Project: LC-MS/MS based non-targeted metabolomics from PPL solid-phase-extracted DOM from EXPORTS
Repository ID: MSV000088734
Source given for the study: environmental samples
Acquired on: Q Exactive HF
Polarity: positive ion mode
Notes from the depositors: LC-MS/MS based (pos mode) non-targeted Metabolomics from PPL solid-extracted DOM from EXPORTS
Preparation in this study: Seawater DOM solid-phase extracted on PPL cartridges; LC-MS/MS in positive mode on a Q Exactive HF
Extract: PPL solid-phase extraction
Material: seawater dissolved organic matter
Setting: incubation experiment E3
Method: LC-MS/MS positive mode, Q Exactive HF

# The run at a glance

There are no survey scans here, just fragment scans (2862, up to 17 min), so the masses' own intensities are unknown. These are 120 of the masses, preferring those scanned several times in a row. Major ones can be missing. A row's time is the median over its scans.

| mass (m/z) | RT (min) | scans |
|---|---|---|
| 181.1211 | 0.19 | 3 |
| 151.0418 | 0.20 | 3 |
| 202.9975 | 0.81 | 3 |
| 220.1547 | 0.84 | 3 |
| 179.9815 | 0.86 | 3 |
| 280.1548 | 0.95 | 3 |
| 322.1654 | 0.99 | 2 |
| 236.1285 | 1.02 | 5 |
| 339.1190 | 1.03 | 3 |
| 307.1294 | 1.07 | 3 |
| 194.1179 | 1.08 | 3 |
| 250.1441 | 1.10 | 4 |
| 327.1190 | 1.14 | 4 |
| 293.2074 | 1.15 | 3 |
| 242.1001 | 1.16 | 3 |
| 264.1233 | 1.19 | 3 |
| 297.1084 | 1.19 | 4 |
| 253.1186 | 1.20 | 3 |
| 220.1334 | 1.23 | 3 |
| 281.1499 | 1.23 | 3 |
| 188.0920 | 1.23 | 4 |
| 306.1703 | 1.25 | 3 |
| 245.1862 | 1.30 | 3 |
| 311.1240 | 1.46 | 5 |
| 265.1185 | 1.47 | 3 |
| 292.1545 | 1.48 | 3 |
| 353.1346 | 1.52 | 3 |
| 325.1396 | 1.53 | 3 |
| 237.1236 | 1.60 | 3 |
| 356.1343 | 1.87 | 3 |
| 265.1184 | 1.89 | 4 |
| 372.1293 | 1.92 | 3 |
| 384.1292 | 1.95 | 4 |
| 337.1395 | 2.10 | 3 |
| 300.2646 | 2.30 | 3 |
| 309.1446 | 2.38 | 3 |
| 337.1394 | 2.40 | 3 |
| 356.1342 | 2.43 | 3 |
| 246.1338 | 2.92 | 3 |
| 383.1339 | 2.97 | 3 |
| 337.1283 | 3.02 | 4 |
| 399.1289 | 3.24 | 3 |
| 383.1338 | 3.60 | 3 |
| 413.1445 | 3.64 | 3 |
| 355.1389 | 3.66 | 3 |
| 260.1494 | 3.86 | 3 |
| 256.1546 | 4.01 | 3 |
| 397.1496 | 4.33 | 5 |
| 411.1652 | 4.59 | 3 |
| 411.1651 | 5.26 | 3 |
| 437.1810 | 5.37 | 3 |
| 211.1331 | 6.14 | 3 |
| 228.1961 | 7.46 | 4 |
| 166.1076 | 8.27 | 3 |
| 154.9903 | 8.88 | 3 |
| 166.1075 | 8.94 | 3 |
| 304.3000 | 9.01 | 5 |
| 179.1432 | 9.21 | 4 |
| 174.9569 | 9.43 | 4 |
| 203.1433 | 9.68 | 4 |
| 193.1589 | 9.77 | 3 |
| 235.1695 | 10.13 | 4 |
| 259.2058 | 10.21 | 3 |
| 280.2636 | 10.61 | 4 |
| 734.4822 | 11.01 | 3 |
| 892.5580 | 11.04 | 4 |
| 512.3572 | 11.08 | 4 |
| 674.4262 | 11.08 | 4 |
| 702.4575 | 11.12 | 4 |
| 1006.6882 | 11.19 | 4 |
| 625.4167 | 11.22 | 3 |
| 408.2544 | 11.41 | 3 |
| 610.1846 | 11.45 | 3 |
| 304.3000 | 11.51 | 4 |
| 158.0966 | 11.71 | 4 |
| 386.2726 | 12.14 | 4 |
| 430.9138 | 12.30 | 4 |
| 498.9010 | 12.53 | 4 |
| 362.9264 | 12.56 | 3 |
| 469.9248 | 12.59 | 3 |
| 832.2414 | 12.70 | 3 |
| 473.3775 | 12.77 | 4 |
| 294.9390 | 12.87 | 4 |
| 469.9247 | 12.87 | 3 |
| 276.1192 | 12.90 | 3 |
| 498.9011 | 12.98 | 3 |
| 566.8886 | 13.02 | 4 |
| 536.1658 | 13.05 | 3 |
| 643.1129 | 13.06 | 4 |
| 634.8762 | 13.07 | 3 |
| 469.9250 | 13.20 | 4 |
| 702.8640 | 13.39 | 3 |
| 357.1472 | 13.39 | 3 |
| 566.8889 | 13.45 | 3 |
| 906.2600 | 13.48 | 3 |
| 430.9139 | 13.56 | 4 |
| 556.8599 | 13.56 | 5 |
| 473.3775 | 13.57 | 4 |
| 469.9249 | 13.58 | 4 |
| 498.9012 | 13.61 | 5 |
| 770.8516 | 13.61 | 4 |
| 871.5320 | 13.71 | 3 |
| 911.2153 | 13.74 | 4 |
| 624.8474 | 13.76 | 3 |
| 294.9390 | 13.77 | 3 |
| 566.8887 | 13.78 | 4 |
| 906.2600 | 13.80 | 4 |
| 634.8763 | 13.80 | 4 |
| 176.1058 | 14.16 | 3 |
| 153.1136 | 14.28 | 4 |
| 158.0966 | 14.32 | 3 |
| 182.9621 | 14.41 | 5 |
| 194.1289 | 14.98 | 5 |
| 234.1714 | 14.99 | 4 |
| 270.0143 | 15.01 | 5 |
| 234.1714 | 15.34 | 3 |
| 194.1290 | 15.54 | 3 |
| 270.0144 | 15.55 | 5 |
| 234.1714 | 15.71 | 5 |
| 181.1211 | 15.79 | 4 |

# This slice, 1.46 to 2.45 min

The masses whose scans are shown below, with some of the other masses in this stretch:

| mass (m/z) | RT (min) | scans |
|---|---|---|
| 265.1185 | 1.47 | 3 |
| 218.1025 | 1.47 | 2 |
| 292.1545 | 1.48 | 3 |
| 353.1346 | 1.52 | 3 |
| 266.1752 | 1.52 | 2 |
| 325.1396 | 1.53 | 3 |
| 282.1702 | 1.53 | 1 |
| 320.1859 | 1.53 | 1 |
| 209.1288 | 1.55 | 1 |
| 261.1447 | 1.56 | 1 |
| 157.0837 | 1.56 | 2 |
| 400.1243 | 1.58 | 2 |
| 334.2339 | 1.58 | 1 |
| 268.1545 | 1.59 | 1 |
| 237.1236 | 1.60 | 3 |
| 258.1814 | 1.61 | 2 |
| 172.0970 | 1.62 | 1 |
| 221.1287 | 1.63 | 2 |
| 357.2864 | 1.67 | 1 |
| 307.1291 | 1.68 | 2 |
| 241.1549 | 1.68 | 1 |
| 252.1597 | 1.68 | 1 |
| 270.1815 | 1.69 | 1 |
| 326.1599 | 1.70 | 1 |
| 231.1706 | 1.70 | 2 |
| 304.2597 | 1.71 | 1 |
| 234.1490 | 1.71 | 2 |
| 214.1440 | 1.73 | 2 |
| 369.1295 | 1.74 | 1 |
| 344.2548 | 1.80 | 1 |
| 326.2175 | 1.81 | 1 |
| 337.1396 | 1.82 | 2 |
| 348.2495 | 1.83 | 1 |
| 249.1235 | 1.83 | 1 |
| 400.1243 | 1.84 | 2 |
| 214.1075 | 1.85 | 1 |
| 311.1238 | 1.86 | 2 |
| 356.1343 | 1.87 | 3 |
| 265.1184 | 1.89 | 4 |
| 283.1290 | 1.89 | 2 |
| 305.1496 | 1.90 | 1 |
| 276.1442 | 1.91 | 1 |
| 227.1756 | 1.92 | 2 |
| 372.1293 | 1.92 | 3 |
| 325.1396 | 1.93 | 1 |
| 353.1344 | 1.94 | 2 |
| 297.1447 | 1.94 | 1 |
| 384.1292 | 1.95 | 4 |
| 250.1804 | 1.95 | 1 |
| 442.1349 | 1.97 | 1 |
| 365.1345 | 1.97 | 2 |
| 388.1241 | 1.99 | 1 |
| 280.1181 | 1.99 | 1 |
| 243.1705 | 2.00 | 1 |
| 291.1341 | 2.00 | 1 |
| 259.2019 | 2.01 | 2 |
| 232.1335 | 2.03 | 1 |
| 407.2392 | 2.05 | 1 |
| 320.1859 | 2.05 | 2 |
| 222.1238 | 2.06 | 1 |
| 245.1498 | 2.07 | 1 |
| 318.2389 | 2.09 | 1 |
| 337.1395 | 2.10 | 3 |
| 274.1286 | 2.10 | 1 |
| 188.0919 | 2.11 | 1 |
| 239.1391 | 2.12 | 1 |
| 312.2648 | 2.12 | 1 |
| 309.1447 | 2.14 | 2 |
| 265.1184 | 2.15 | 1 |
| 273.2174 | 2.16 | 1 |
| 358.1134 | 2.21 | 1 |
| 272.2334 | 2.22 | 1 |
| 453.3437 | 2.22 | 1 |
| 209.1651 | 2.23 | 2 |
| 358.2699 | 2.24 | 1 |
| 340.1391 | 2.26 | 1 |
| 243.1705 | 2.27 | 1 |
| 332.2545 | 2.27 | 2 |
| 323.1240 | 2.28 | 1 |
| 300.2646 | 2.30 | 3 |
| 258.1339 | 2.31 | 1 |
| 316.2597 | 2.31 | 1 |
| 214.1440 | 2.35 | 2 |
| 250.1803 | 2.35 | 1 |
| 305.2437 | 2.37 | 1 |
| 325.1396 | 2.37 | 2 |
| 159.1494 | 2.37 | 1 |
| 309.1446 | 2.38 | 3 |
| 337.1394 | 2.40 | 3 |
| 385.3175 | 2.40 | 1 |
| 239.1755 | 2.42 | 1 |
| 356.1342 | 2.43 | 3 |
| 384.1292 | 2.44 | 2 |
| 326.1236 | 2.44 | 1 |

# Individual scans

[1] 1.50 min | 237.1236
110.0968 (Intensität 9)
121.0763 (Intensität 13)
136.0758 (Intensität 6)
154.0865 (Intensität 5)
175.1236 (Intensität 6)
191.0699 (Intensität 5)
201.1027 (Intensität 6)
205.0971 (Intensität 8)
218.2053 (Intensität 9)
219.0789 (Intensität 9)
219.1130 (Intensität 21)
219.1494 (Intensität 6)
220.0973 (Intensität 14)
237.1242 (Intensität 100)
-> The ion is C12H17N2O3+.
Annotated peaks: 110.0968: C7H12N+; 121.0763: C7H9N2+; 136.0758: C8H10NO+; 154.0865: C8H12NO2+ (loss of C4H5NO); 175.1236: C11H15N2+ (loss of CH2O3); 201.1027: C12H13N2O+ (loss of 2 H2O); 205.0971: C11H13N2O2+ (loss of CH4O); 219.1130: C12H15N2O2+ (loss of H2O); 220.0973: C12H14NO3+ (loss of NH3); 237.1242: C12H17N2O3+ (precursor)

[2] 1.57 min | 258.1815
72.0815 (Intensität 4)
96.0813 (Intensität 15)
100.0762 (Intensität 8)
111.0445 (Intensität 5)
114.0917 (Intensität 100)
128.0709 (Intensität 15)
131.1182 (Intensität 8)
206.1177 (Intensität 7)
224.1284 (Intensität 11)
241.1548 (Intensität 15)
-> The ion is C12H24N3O3+. Class: Fatty Acyls.
Annotated peaks: 72.0815: C4H10N+; 96.0813: C6H10N+; 100.0762: C5H10NO+; 111.0445: C6H7O2+; 114.0917: C6H12NO+; 128.0709: C6H10NO2+; 131.1182: C6H15N2O+; 241.1548: C12H21N2O3+ (loss of NH3)

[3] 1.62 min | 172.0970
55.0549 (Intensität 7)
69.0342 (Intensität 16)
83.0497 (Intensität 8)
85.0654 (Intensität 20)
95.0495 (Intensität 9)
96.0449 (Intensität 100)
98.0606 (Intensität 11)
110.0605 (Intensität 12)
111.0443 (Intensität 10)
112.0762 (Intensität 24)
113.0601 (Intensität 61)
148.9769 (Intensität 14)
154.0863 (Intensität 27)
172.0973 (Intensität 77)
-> The ion is C8H14NO3+.
Annotated peaks: 55.0549: C4H7+; 69.0342: C4H5O+; 83.0497: C5H7O+ (loss of C3H7NO2); 85.0654: C5H9O+ (loss of C3H5NO2); 95.0495: C6H7O+ (loss of C2H7NO2); 96.0449: C5H6NO+ (loss of C3H8O2); 98.0606: C5H8NO+ (loss of C3H6O2); 110.0605: C6H8NO+ (loss of C2H6O2); 111.0443: C6H7O2+ (loss of C2H7NO); 112.0762: C6H10NO+ (loss of C2H4O2); 113.0601: C6H9O2+ (loss of C2H5NO); 154.0863: C8H12NO2+ (loss of H2O); 172.0973: C8H14NO3+ (precursor)

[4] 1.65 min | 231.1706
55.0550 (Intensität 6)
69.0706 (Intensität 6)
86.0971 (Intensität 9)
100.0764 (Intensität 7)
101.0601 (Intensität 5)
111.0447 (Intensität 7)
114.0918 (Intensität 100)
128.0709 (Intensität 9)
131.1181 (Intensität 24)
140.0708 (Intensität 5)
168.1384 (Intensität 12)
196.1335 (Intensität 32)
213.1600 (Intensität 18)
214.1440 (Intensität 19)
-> The ion is C11H23N2O3+.
Annotated peaks: 55.0550: C4H7+; 69.0706: C5H9+; 86.0971: C5H12N+; 100.0764: C5H10NO+; 101.0601: C5H9O2+; 111.0447: C6H7O2+; 114.0918: C6H12NO+; 128.0709: C6H10NO2+; 131.1181: C6H15N2O+; 168.1384: C10H18NO+ (loss of CH5NO2); 196.1335: C11H18NO2+ (loss of H2O + NH3); 213.1600: C11H21N2O2+ (loss of H2O); 214.1440: C11H20NO3+ (loss of NH3)

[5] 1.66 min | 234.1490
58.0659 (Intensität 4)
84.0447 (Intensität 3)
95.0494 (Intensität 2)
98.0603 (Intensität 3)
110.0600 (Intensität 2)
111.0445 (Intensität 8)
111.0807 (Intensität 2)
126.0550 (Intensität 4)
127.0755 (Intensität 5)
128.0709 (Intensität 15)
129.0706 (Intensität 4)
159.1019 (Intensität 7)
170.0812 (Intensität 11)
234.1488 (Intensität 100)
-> The ion is C14H20NO2+.
Annotated peaks: 58.0659: C3H8N+; 84.0447: C4H6NO+; 95.0494: C6H7O+; 98.0603: C5H8NO+; 110.0600: C6H8NO+; 111.0445: C6H7O2+; 111.0807: C7H11O+; 126.0550: C6H8NO2+; 127.0755: C7H11O2+; 128.0709: C6H10NO2+; 129.0706: C10H9+; 234.1488: C14H20NO2+ (precursor)

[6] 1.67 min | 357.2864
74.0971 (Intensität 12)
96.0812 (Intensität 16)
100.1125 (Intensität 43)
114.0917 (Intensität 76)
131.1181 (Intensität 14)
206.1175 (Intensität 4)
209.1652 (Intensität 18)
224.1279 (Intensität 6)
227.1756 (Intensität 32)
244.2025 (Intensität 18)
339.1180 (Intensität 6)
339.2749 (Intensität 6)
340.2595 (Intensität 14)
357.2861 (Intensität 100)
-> Likely formula C18H36N4O3 ([M+H]+, ion C18H37N4O3+).
Annotated peaks: 74.0971: C4H12N+; 96.0812: C6H10N+; 100.1125: C6H14N+; 114.0917: C6H12NO+; 131.1181: C6H15N2O+; 209.1652: C12H21N2O+; 227.1756: C12H23N2O2+; 244.2025: C12H26N3O2+; 357.2861: C18H37N4O3+ (precursor)

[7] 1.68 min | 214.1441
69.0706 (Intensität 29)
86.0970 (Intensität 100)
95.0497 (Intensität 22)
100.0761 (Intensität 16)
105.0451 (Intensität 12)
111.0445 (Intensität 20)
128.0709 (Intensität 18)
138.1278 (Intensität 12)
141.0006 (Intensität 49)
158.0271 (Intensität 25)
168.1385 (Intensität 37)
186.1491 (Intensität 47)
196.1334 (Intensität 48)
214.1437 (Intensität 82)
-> The ion is C11H20NO3+.
Annotated peaks: 69.0706: C5H9+; 86.0970: C5H12N+; 95.0497: C6H7O+; 100.0761: C5H10NO+; 111.0445: C6H7O2+; 128.0709: C6H10NO2+ (loss of C5H10O); 138.1278: C9H16N+ (loss of C2H4O3); 168.1385: C10H18NO+ (loss of CH2O2); 186.1491: C10H20NO2+ (loss of CO); 196.1334: C11H18NO2+ (loss of H2O); 214.1437: C11H20NO3+ (precursor)

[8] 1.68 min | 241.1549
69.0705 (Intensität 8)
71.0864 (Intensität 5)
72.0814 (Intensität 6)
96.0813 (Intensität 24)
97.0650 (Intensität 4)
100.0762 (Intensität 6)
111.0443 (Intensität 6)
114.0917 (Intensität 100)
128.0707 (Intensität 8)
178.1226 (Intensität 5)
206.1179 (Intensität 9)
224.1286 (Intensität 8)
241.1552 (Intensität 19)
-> The ion is C12H21N2O3+.
Annotated peaks: 69.0705: C5H9+; 71.0864: C5H11+; 72.0814: C4H10N+; 96.0813: C6H10N+; 97.0650: C6H9O+; 100.0762: C5H10NO+; 111.0443: C6H7O2+; 114.0917: C6H12NO+; 128.0707: C6H10NO2+; 178.1226: C11H16NO+ (loss of CH5NO2); 206.1179: C12H16NO2+ (loss of H2O + NH3); 224.1286: C12H18NO3+ (loss of NH3); 241.1552: C12H21N2O3+ (precursor)

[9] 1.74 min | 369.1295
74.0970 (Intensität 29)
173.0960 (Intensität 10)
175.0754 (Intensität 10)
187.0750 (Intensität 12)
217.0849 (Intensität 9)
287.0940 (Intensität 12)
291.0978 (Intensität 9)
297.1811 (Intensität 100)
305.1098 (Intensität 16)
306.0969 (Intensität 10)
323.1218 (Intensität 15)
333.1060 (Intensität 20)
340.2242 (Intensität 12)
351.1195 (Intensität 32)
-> Losses from the precursor: H2O to 351.1195. Fragments with one fitting formula: 74.0970 C4H12N+.

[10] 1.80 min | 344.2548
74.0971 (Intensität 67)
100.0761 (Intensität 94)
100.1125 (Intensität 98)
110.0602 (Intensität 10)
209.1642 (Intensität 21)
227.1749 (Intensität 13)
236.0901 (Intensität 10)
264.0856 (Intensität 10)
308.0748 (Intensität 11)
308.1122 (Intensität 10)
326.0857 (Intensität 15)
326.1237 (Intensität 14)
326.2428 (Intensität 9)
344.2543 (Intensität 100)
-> Likely formula C17H33N3O4 ([M+H]+, ion C17H34N3O4+). This scan alone may not settle the call.
Candidates for C17H33N3O4 [M+H]+, with the chance of each: 16% NCCCCCCNC(=O)CCCCC(=O)NCCCCC(=O)O (in silico); 84% none of these
Annotated peaks: 74.0971: C4H12N+; 100.0761: C5H10NO+; 100.1125: C6H14N+; 110.0602: C6H8NO+; 344.2543: C17H34N3O4+ (precursor)

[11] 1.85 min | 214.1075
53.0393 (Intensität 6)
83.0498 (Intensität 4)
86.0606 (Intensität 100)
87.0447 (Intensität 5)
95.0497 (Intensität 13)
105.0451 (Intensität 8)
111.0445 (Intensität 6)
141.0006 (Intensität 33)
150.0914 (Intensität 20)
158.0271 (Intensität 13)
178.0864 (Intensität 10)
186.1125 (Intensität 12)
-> The ion is C10H16NO4+.
Annotated peaks: 53.0393: C4H5+; 83.0498: C5H7O+; 86.0606: C4H8NO+; 87.0447: C4H7O2+; 95.0497: C6H7O+; 111.0445: C6H7O2+; 150.0914: C9H12NO+ (loss of CH2O2 + H2O); 178.0864: C10H12NO2+ (loss of 2 H2O); 186.1125: C9H16NO3+ (loss of CO)

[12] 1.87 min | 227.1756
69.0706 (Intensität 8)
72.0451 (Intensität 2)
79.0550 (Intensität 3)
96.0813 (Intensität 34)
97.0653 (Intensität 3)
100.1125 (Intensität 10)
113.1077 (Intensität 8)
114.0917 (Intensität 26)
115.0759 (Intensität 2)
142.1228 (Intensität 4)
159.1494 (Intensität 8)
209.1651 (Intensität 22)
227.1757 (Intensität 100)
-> The ion is C12H23N2O2+.
Annotated peaks: 69.0706: C5H9+; 72.0451: C3H6NO+; 79.0550: C6H7+; 96.0813: C6H10N+; 97.0653: C6H9O+; 100.1125: C6H14N+; 113.1077: C6H13N2+; 114.0917: C6H12NO+; 115.0759: C6H11O2+; 142.1228: C8H16NO+ (loss of C4H7NO); 159.1494: C8H19N2O+ (loss of C4H4O); 209.1651: C12H21N2O+ (loss of H2O); 227.1757: C12H23N2O2+ (precursor)

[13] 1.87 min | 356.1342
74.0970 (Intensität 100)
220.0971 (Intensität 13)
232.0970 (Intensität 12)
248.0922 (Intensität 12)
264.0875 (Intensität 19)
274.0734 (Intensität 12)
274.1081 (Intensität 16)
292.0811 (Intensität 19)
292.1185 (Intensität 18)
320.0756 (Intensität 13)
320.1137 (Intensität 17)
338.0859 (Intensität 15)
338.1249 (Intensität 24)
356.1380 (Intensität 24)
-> The ion is C16H22NO8+.
Annotated peaks: 74.0970: C4H12N+; 220.0971: C12H14NO3+; 232.0970: C13H14NO3+; 248.0922: C13H14NO4+; 264.0875: C13H14NO5+ (loss of C3H8O3); 274.1081: C15H16NO4+; 292.1185: C15H18NO5+ (loss of CH2O2 + H2O); 320.1137: C16H18NO6+ (loss of 2 H2O); 338.1249: C16H20NO7+ (loss of H2O); 356.1380: C16H22NO8+ (precursor)

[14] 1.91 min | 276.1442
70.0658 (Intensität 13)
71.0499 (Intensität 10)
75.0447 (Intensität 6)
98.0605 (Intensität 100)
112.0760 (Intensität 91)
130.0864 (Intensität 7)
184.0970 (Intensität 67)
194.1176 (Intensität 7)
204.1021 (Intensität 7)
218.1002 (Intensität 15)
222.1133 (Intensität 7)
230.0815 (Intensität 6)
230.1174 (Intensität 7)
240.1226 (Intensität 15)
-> Likely formula C12H21NO6 ([M+H]+, ion C12H22NO6+).
Annotated peaks: 70.0658: C4H8N+; 71.0499: C4H7O+; 75.0447: C3H7O2+; 98.0605: C5H8NO+; 112.0760: C6H10NO+; 130.0864: C6H12NO2+; 184.0970: C9H14NO3+ (loss of C3H8O3); 194.1176: C11H16NO2+; 204.1021: C12H14NO2+; 222.1133: C12H16NO3+ (loss of 3 H2O)

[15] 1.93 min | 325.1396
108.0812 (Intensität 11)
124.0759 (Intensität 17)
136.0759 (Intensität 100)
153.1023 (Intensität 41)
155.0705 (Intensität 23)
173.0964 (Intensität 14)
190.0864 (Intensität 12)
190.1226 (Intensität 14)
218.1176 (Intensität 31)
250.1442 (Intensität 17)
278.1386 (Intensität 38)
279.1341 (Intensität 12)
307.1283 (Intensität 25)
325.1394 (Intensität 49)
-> The ion is C15H21N2O6+.
Annotated peaks: 108.0812: C7H10N+; 124.0759: C7H10NO+; 136.0759: C8H10NO+; 153.1023: C8H13N2O+; 155.0705: C8H11O3+; 173.0964: C12H13O+; 190.0864: C11H12NO2+; 190.1226: C12H16NO+; 218.1176: C13H16NO2+; 250.1442: C14H20NO3+ (loss of CHNO3); 279.1341: C14H19N2O4+ (loss of CH2O2); 325.1394: C15H21N2O6+ (precursor)

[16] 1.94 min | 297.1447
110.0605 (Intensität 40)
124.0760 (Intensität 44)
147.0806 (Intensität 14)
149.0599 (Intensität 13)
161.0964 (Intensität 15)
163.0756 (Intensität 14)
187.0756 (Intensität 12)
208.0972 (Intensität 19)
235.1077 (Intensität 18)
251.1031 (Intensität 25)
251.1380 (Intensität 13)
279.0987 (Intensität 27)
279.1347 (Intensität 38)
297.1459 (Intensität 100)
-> Best ion formula, uncertain: C14H21N2O5+.
Annotated peaks: 110.0605: C6H8NO+; 124.0760: C7H10NO+; 147.0806: C10H11O+; 149.0599: C9H9O2+; 161.0964: C11H13O+; 163.0756: C10H11O2+; 187.0756: C12H11O2+; 208.0972: C11H14NO3+ (loss of C3H7NO2); 235.1077: C12H15N2O3+ (loss of C2H6O2); 251.1031: C12H15N2O4+ (loss of C2H6O); 279.1347: C14H19N2O4+ (loss of H2O); 297.1459: C14H21N2O5+ (precursor)

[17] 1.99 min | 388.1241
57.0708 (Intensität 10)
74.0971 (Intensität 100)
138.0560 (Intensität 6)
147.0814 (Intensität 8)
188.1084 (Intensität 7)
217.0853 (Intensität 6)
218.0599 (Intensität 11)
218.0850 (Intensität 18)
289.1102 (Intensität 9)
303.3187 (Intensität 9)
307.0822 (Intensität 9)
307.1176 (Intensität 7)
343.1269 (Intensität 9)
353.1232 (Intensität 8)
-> The ion is C16H22NO10+. Another ion of the same compound would help confirm this.
Annotated peaks: 57.0708: C4H9+; 74.0971: C4H12N+; 138.0560: C7H8NO2+; 147.0814: C10H11O+; 188.1084: C12H14NO+; 307.0822: C15H15O7+

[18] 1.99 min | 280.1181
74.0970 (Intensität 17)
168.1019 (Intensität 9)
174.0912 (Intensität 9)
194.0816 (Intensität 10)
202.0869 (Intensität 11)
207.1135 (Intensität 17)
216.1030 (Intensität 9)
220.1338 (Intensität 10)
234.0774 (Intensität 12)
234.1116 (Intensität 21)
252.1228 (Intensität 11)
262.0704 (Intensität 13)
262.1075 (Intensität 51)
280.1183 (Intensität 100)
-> The ion is C14H18NO5+.
Annotated peaks: 74.0970: C4H12N+; 168.1019: C9H14NO2+; 174.0912: C11H12NO+; 194.0816: C10H12NO3+ (loss of C4H6O2); 202.0869: C12H12NO2+ (loss of C2H6O3); 216.1030: C13H14NO2+ (loss of CH2O2 + H2O); 234.0774: C12H12NO4+ (loss of C2H6O); 262.1075: C14H16NO4+ (loss of H2O); 280.1183: C14H18NO5+ (precursor)

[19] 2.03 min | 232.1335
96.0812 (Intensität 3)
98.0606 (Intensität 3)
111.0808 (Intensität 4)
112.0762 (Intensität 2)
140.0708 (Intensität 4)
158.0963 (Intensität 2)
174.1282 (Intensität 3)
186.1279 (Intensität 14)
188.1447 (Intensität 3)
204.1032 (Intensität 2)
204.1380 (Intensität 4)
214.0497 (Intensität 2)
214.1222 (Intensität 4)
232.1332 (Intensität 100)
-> The ion is C14H18NO2+.
Annotated peaks: 96.0812: C6H10N+; 98.0606: C5H8NO+; 111.0808: C7H11O+; 112.0762: C6H10NO+; 140.0708: C7H10NO2+ (loss of C7H8); 158.0963: C11H12N+ (loss of C3H6O2); 174.1282: C12H16N+ (loss of C2H2O2); 186.1279: C13H16N+ (loss of CH2O2); 188.1447: C13H18N+ (loss of CO2); 204.1032: C12H14NO2+ (loss of C2H4); 204.1380: C13H18NO+ (loss of CO); 232.1332: C14H18NO2+ (precursor)

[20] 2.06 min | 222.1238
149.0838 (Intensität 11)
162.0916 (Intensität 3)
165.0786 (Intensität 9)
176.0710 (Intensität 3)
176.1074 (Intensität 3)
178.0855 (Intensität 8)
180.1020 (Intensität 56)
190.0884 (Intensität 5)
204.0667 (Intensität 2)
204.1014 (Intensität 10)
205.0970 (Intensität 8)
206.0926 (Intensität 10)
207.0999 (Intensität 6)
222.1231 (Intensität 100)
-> Likely formula C11H15N3O2 ([M+H]+, ion C11H16N3O2+).
Candidates for C11H15N3O2 [M+H]+, with the chance of each: 43% 7,8-dimethoxy-4,5-dihydro-1H-1,3-benzodiazepin-2-amine, COc1cc2c(cc1OC)NC(N)=NCC2; 12% 5-(3,4-dimethoxyphenyl)-4,5-dihydro-1H-imidazol-2-amine, COc1ccc(C2CN=C(N)N2)cc1OC; 3% 6,7-dimethoxy-N-methyl-3,4-dihydro-1H-quinazolin-2-imine, CN=C1NCc2cc(OC)c(OC)cc2N1; 42% none of these
Annotated peaks: 149.0838: C9H11NO+•; 162.0916: C10H12NO+ (loss of CH4N2O); 165.0786: C9H11NO2+•; 176.0710: C10H10NO2+ (loss of CH6N2); 180.1020: C10H14NO2+ (loss of CH2N2); 205.0970: C11H13N2O2+ (loss of NH3); 206.0926: C10H12N3O2+ (loss of CH4); 222.1231: C11H16N3O2+ (precursor)

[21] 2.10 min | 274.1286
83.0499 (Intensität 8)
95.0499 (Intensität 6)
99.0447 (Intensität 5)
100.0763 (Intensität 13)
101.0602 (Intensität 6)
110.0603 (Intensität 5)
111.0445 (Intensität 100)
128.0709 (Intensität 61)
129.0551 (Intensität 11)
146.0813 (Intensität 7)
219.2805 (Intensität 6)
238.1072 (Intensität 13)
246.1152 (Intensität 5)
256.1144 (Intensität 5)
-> Likely formula C12H19NO6 ([M+H]+, ion C12H20NO6+).
Annotated peaks: 83.0499: C5H7O+; 95.0499: C6H7O+; 99.0447: C5H7O2+; 100.0763: C5H10NO+; 101.0602: C5H9O2+; 110.0603: C6H8NO+; 111.0445: C6H7O2+; 128.0709: C6H10NO2+; 129.0551: C6H9O3+; 146.0813: C6H12NO3+

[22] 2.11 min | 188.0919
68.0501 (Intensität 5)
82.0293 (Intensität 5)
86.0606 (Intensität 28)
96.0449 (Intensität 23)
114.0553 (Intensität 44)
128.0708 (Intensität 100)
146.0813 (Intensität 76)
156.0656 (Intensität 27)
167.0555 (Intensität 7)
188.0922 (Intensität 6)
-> Likely formula C8H13NO4 ([M+H]+, ion C8H14NO4+). This scan alone may not settle the call.
Candidates for C8H13NO4 [M+H]+, with the chance of each: 8% methyl (2S,4R)-1-acetyl-4-hydroxypyrrolidine-2-carboxylate, COC(=O)C1CC(O)CN1C(C)=O; 6% methyl (Z)-2-acetamido-4-methoxybut-2-enoate, COCC=C(NC(C)=O)C(=O)OC; 86% none of these
Annotated peaks: 68.0501: C4H6N+; 82.0293: C4H4NO+; 86.0606: C4H8NO+; 96.0449: C5H6NO+ (loss of C3H8O3); 114.0553: C5H8NO2+ (loss of C3H6O2); 128.0708: C6H10NO2+ (loss of C2H4O2); 146.0813: C6H12NO3+ (loss of C2H2O); 156.0656: C7H10NO3+ (loss of CH4O); 188.0922: C8H14NO4+ (precursor)

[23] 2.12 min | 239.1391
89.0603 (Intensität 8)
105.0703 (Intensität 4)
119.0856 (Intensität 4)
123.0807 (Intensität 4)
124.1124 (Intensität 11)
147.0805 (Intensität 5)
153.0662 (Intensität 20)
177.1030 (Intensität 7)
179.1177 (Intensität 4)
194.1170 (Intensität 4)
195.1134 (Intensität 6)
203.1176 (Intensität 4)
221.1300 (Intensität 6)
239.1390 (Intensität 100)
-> Likely formula C12H18N2O3 ([M+H]+, ion C12H19N2O3+).
Annotated peaks: 105.0703: C8H9+; 119.0856: C9H11+; 123.0807: C8H11O+; 124.1124: C8H14N+; 147.0805: C10H11O+ (loss of C2H8N2O2); 153.0662: C7H9N2O2+ (loss of C5H10O); 177.1030: C10H13N2O+ (loss of C2H6O2); 179.1177: C10H15N2O+ (loss of C2H4O2); 195.1134: C10H15N2O2+ (loss of C2H4O); 203.1176: C12H15N2O+ (loss of 2 H2O); 221.1300: C12H17N2O2+ (loss of H2O); 239.1390: C12H19N2O3+ (precursor)

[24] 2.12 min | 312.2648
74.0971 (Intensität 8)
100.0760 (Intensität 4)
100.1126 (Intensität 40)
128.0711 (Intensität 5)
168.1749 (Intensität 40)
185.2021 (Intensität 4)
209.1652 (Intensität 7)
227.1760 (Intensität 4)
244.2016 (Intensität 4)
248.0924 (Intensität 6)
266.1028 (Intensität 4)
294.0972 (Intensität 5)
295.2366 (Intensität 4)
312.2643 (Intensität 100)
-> Best ion formula, uncertain: C17H34N3O2+.
Annotated peaks: 74.0971: C4H12N+; 100.0760: C5H10NO+; 100.1126: C6H14N+; 128.0711: C6H10NO2+; 168.1749: C11H22N+; 185.2021: C11H25N2+; 209.1652: C12H21N2O+; 227.1760: C12H23N2O2+ (loss of C5H11N); 312.2643: C17H34N3O2+ (precursor)

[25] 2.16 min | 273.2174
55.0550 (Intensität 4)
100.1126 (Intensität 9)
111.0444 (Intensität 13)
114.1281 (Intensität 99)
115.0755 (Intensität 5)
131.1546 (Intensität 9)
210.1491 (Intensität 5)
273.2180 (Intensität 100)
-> Likely formula C14H28N2O3 ([M+H]+, ion C14H29N2O3+). Class: Fatty Acyls.
Candidates for C14H28N2O3 [M+H]+, with the chance of each: 14% CNCCCCCCNC(=O)CCCCCC(=O)O (in silico); 86% none of these
Annotated peaks: 55.0550: C4H7+; 100.1126: C6H14N+; 111.0444: C6H7O2+; 114.1281: C7H16N+; 115.0755: C6H11O2+; 131.1546: C7H19N2+; 210.1491: C12H20NO2+; 273.2180: C14H29N2O3+ (precursor)

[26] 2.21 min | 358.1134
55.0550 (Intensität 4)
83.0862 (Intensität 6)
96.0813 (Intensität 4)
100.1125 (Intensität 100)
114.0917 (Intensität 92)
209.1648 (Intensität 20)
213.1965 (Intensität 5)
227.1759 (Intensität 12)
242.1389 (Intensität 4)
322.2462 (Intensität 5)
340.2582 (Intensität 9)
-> Likely formula C15H19NO9 ([M+H]+, ion C15H20NO9+). This scan alone may not settle the call.
Annotated peaks: 55.0550: C4H7+; 83.0862: C6H11+; 96.0813: C6H10N+; 100.1125: C6H14N+; 114.0917: C6H12NO+; 242.1389: C12H20NO4+

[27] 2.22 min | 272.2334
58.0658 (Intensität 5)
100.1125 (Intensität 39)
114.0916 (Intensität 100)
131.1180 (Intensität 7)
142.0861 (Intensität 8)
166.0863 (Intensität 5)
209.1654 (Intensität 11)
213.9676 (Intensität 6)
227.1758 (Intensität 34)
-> Losses from the precursor: C2H7N to 227.1758. Ranked ion formulas (unconfirmed): C14H30N3O2+ 0.81. If right, neutral C14H29N3O2, [M+H]+. If C14H30N3O2+: peaks explained: 227.1758 C12H23N2O2+, 209.1654 C12H21N2O+, 142.0861 C7H12NO2+, 131.1180 C6H15N2O+, 114.0916 C6H12NO+, 100.1125 C6H14N+, 58.0658 C3H8N+.

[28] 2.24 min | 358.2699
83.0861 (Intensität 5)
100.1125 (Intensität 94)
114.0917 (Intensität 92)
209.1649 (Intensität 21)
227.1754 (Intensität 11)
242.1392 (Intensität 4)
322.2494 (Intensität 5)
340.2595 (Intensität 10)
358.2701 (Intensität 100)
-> Likely formula C18H35N3O4 ([M+H]+, ion C18H36N3O4+).
Candidates for C18H35N3O4 [M+H]+, with the chance of each: 6% 6-[6-(6-aminohexanoylamino)hexanoylamino]hexanoic acid, NCCCCCC(=O)NCCCCCC(=O)NCCCCCC(=O)O; 5% NCCCCCCNC(=O)CCCCC(=O)NCCCCCC(=O)O (in silico); 89% none of these
Annotated peaks: 83.0861: C6H11+; 100.1125: C6H14N+; 114.0917: C6H12NO+; 209.1649: C12H21N2O+; 227.1754: C12H23N2O2+; 242.1392: C12H20NO4+; 322.2494: C18H32N3O2+ (loss of 2 H2O); 358.2701: C18H36N3O4+ (precursor)

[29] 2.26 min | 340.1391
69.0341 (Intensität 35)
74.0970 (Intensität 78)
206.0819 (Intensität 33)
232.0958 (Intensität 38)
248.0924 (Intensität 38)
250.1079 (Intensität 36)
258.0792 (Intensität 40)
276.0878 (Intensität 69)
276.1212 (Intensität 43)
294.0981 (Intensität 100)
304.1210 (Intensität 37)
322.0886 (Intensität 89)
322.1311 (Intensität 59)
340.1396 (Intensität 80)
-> Likely formula C16H21NO7 ([M+H]+, ion C16H22NO7+).
Candidates for C16H21NO7 [M+H]+, with the chance of each: 12% CCOc1c(OC)cc2c(c1O)C(=O)NC1C2CC(O)C(O)C1O; 88% none of these
Annotated peaks: 69.0341: C4H5O+; 74.0970: C4H12N+; 206.0819: C11H12NO3+; 248.0924: C13H14NO4+ (loss of C3H8O3); 250.1079: C13H16NO4+ (loss of C3H6O3); 276.0878: C14H14NO5+; 294.0981: C14H16NO6+ (loss of C2H6O); 340.1396: C16H22NO7+ (precursor)

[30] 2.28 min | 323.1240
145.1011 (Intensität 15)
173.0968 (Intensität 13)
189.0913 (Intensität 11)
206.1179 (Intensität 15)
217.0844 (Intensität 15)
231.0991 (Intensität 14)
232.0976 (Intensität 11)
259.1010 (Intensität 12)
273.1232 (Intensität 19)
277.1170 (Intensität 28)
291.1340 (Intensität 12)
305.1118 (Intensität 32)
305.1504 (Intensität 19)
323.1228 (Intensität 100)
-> Not annotated.

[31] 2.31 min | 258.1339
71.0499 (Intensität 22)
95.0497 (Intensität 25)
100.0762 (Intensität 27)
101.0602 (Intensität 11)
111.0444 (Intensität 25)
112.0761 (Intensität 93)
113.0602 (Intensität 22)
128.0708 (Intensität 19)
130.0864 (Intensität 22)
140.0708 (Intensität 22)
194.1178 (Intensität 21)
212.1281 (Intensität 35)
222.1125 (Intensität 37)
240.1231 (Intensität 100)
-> The ion is C12H20NO5+.
Annotated peaks: 71.0499: C4H7O+; 95.0497: C6H7O+; 100.0762: C5H10NO+; 101.0602: C5H9O2+; 111.0444: C6H7O2+; 112.0761: C6H10NO+; 113.0602: C6H9O2+; 128.0708: C6H10NO2+; 130.0864: C6H12NO2+; 140.0708: C7H10NO2+; 194.1178: C11H16NO2+ (loss of CH2O2 + H2O); 212.1281: C11H18NO3+ (loss of CH2O2); 222.1125: C12H16NO3+ (loss of 2 H2O); 240.1231: C12H18NO4+ (loss of H2O)

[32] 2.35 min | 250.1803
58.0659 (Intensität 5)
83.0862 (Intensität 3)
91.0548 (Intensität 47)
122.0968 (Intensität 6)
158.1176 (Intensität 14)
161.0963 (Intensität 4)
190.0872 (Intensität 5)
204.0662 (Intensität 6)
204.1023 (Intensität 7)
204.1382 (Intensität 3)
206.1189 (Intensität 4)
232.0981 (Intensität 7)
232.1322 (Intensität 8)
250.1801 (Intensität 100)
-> The ion is C15H24NO2+.
Candidates for C15H23NO2 [M+H]+, with the chance of each: 26% 8-(benzylamino)octanoic acid, O=C(O)CCCCCCCNCc1ccccc1; 10% 6-(1-phenylpropan-2-ylamino)hexanoic acid, CC(Cc1ccccc1)NCCCCCC(=O)O; 64% none of these
Annotated peaks: 58.0659: C3H8N+; 83.0862: C6H11+; 91.0548: C7H7+; 122.0968: C8H12N+; 158.1176: C8H16NO2+ (loss of C7H8); 161.0963: C11H13O+ (loss of C4H11NO); 204.1382: C13H18NO+ (loss of C2H6O); 206.1189: C12H16NO2+ (loss of C3H8); 250.1801: C15H24NO2+ (precursor)

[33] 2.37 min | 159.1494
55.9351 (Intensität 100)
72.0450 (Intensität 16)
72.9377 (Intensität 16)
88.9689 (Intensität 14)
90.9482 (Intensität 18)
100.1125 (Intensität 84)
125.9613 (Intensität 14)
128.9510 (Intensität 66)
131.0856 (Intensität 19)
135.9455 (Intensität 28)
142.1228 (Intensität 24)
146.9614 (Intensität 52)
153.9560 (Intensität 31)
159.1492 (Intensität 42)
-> The ion is C8H19N2O+. May be an in-source fragment. Much of the strong signal is not assigned to this ion.

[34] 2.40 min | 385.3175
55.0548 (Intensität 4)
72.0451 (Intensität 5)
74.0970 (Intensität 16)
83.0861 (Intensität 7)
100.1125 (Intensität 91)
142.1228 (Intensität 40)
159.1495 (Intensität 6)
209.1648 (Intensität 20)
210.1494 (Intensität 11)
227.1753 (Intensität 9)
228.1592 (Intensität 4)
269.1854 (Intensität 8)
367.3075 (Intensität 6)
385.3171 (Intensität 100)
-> Likely formula C20H40N4O3 ([M+H]+, ion C20H41N4O3+).
Annotated peaks: 55.0548: C4H7+; 72.0451: C3H6NO+; 74.0970: C4H12N+; 83.0861: C6H11+; 100.1125: C6H14N+; 142.1228: C8H16NO+; 159.1495: C8H19N2O+; 209.1648: C12H21N2O+; 210.1494: C12H20NO2+; 227.1753: C12H23N2O2+; 367.3075: C20H39N4O2+ (loss of H2O); 385.3171: C20H41N4O3+ (precursor)

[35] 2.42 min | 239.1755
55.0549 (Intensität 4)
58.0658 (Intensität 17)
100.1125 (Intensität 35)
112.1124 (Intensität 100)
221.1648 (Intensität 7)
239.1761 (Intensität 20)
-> Likely formula C13H22N2O2 ([M+H]+, ion C13H23N2O2+).
Annotated peaks: 55.0549: C4H7+; 58.0658: C3H8N+; 100.1125: C6H14N+; 112.1124: C7H14N+; 221.1648: C13H21N2O+ (loss of H2O); 239.1761: C13H23N2O2+ (precursor)

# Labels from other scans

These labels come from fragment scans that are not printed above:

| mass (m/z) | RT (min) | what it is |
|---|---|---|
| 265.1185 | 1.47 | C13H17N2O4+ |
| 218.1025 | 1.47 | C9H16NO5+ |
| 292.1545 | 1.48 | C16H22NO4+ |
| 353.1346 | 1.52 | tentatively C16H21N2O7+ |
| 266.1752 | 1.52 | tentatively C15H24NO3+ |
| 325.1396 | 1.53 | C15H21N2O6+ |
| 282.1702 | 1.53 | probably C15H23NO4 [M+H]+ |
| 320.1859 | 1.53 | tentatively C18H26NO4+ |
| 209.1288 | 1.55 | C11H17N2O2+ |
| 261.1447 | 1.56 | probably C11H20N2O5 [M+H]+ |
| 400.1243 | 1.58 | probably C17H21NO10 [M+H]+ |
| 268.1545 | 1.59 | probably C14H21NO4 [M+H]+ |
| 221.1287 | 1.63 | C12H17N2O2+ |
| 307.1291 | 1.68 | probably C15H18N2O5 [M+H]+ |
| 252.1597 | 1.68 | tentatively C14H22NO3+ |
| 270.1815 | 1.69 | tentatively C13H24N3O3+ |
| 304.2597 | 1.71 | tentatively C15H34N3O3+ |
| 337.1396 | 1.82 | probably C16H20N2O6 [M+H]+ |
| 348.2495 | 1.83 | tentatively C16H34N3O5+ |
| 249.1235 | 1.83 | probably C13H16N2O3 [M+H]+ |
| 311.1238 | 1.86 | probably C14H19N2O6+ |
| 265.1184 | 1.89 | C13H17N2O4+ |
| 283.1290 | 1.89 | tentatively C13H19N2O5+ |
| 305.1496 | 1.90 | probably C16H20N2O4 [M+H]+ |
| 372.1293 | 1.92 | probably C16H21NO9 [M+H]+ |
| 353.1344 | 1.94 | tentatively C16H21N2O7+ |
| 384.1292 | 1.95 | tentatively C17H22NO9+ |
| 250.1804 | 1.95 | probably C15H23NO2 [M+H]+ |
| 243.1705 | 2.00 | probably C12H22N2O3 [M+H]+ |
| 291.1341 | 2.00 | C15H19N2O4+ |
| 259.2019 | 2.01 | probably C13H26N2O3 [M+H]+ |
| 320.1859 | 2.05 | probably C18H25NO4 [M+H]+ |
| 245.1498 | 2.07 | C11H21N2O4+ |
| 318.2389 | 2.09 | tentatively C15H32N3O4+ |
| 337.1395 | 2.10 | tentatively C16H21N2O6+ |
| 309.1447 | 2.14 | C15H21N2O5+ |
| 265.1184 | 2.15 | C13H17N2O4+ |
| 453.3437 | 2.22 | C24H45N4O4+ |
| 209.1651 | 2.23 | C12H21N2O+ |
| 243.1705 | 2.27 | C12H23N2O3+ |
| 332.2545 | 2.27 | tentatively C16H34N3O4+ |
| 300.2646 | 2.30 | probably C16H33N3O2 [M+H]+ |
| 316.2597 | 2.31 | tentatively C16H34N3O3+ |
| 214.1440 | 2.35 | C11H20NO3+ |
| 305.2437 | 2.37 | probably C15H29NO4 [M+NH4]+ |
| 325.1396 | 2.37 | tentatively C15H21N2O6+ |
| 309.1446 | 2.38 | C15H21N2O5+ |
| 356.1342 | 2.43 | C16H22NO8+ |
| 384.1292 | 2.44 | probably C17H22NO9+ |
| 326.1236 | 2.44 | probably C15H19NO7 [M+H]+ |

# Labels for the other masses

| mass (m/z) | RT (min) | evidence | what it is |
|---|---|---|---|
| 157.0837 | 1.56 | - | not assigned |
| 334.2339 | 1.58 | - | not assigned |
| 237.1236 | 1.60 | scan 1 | C12H17N2O3+ |
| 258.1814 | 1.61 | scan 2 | C12H24N3O3+ |
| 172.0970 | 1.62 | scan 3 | C8H14NO3+ |
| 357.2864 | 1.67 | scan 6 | probably C18H36N4O3 [M+H]+ |
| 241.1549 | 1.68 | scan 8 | C12H21N2O3+ |
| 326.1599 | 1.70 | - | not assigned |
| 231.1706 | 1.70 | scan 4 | C11H23N2O3+ |
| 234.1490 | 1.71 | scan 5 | C14H20NO2+ |
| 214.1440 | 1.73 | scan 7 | C11H20NO3+ |
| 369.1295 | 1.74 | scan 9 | not assigned |
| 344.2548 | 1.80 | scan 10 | probably C17H33N3O4 [M+H]+ |
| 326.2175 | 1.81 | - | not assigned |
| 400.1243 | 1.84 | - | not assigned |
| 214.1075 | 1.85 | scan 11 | C10H16NO4+ |
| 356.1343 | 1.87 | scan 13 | C16H22NO8+ |
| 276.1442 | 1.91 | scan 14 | probably C12H21NO6 [M+H]+ |
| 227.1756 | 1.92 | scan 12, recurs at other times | C12H23N2O2+ (perhaps background, or a peak's tail) |
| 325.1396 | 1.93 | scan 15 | C15H21N2O6+ |
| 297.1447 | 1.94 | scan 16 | tentatively C14H21N2O5+ |
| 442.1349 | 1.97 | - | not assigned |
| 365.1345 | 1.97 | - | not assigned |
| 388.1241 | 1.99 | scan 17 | probably C16H22NO10+ |
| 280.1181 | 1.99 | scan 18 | C14H18NO5+ |
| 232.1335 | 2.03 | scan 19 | C14H18NO2+ |
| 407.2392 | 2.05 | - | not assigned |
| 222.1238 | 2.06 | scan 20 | probably C11H15N3O2 [M+H]+ |
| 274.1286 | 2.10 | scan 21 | probably C12H19NO6 [M+H]+ |
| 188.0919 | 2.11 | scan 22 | probably C8H13NO4 [M+H]+ |
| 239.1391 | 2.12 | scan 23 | probably C12H18N2O3 [M+H]+ |
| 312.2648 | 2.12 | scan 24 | tentatively C17H34N3O2+ |
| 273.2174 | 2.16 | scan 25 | probably C14H28N2O3 [M+H]+ |
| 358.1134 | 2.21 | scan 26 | probably C15H19NO9 [M+H]+ |
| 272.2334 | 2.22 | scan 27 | not assigned |
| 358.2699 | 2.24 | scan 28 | probably C18H35N3O4 [M+H]+ |
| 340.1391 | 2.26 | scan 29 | probably C16H21NO7 [M+H]+ |
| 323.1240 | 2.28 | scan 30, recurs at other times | not assigned (perhaps background, or a peak's tail) |
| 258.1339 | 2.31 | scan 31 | C12H20NO5+ |
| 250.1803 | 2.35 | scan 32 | C15H24NO2+ |
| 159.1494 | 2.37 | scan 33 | probably C8H19N2O+ (the spectrum may be mixed) |
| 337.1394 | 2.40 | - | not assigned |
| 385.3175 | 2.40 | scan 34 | probably C20H40N4O3 [M+H]+ |
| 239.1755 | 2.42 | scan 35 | probably C13H22N2O2 [M+H]+ |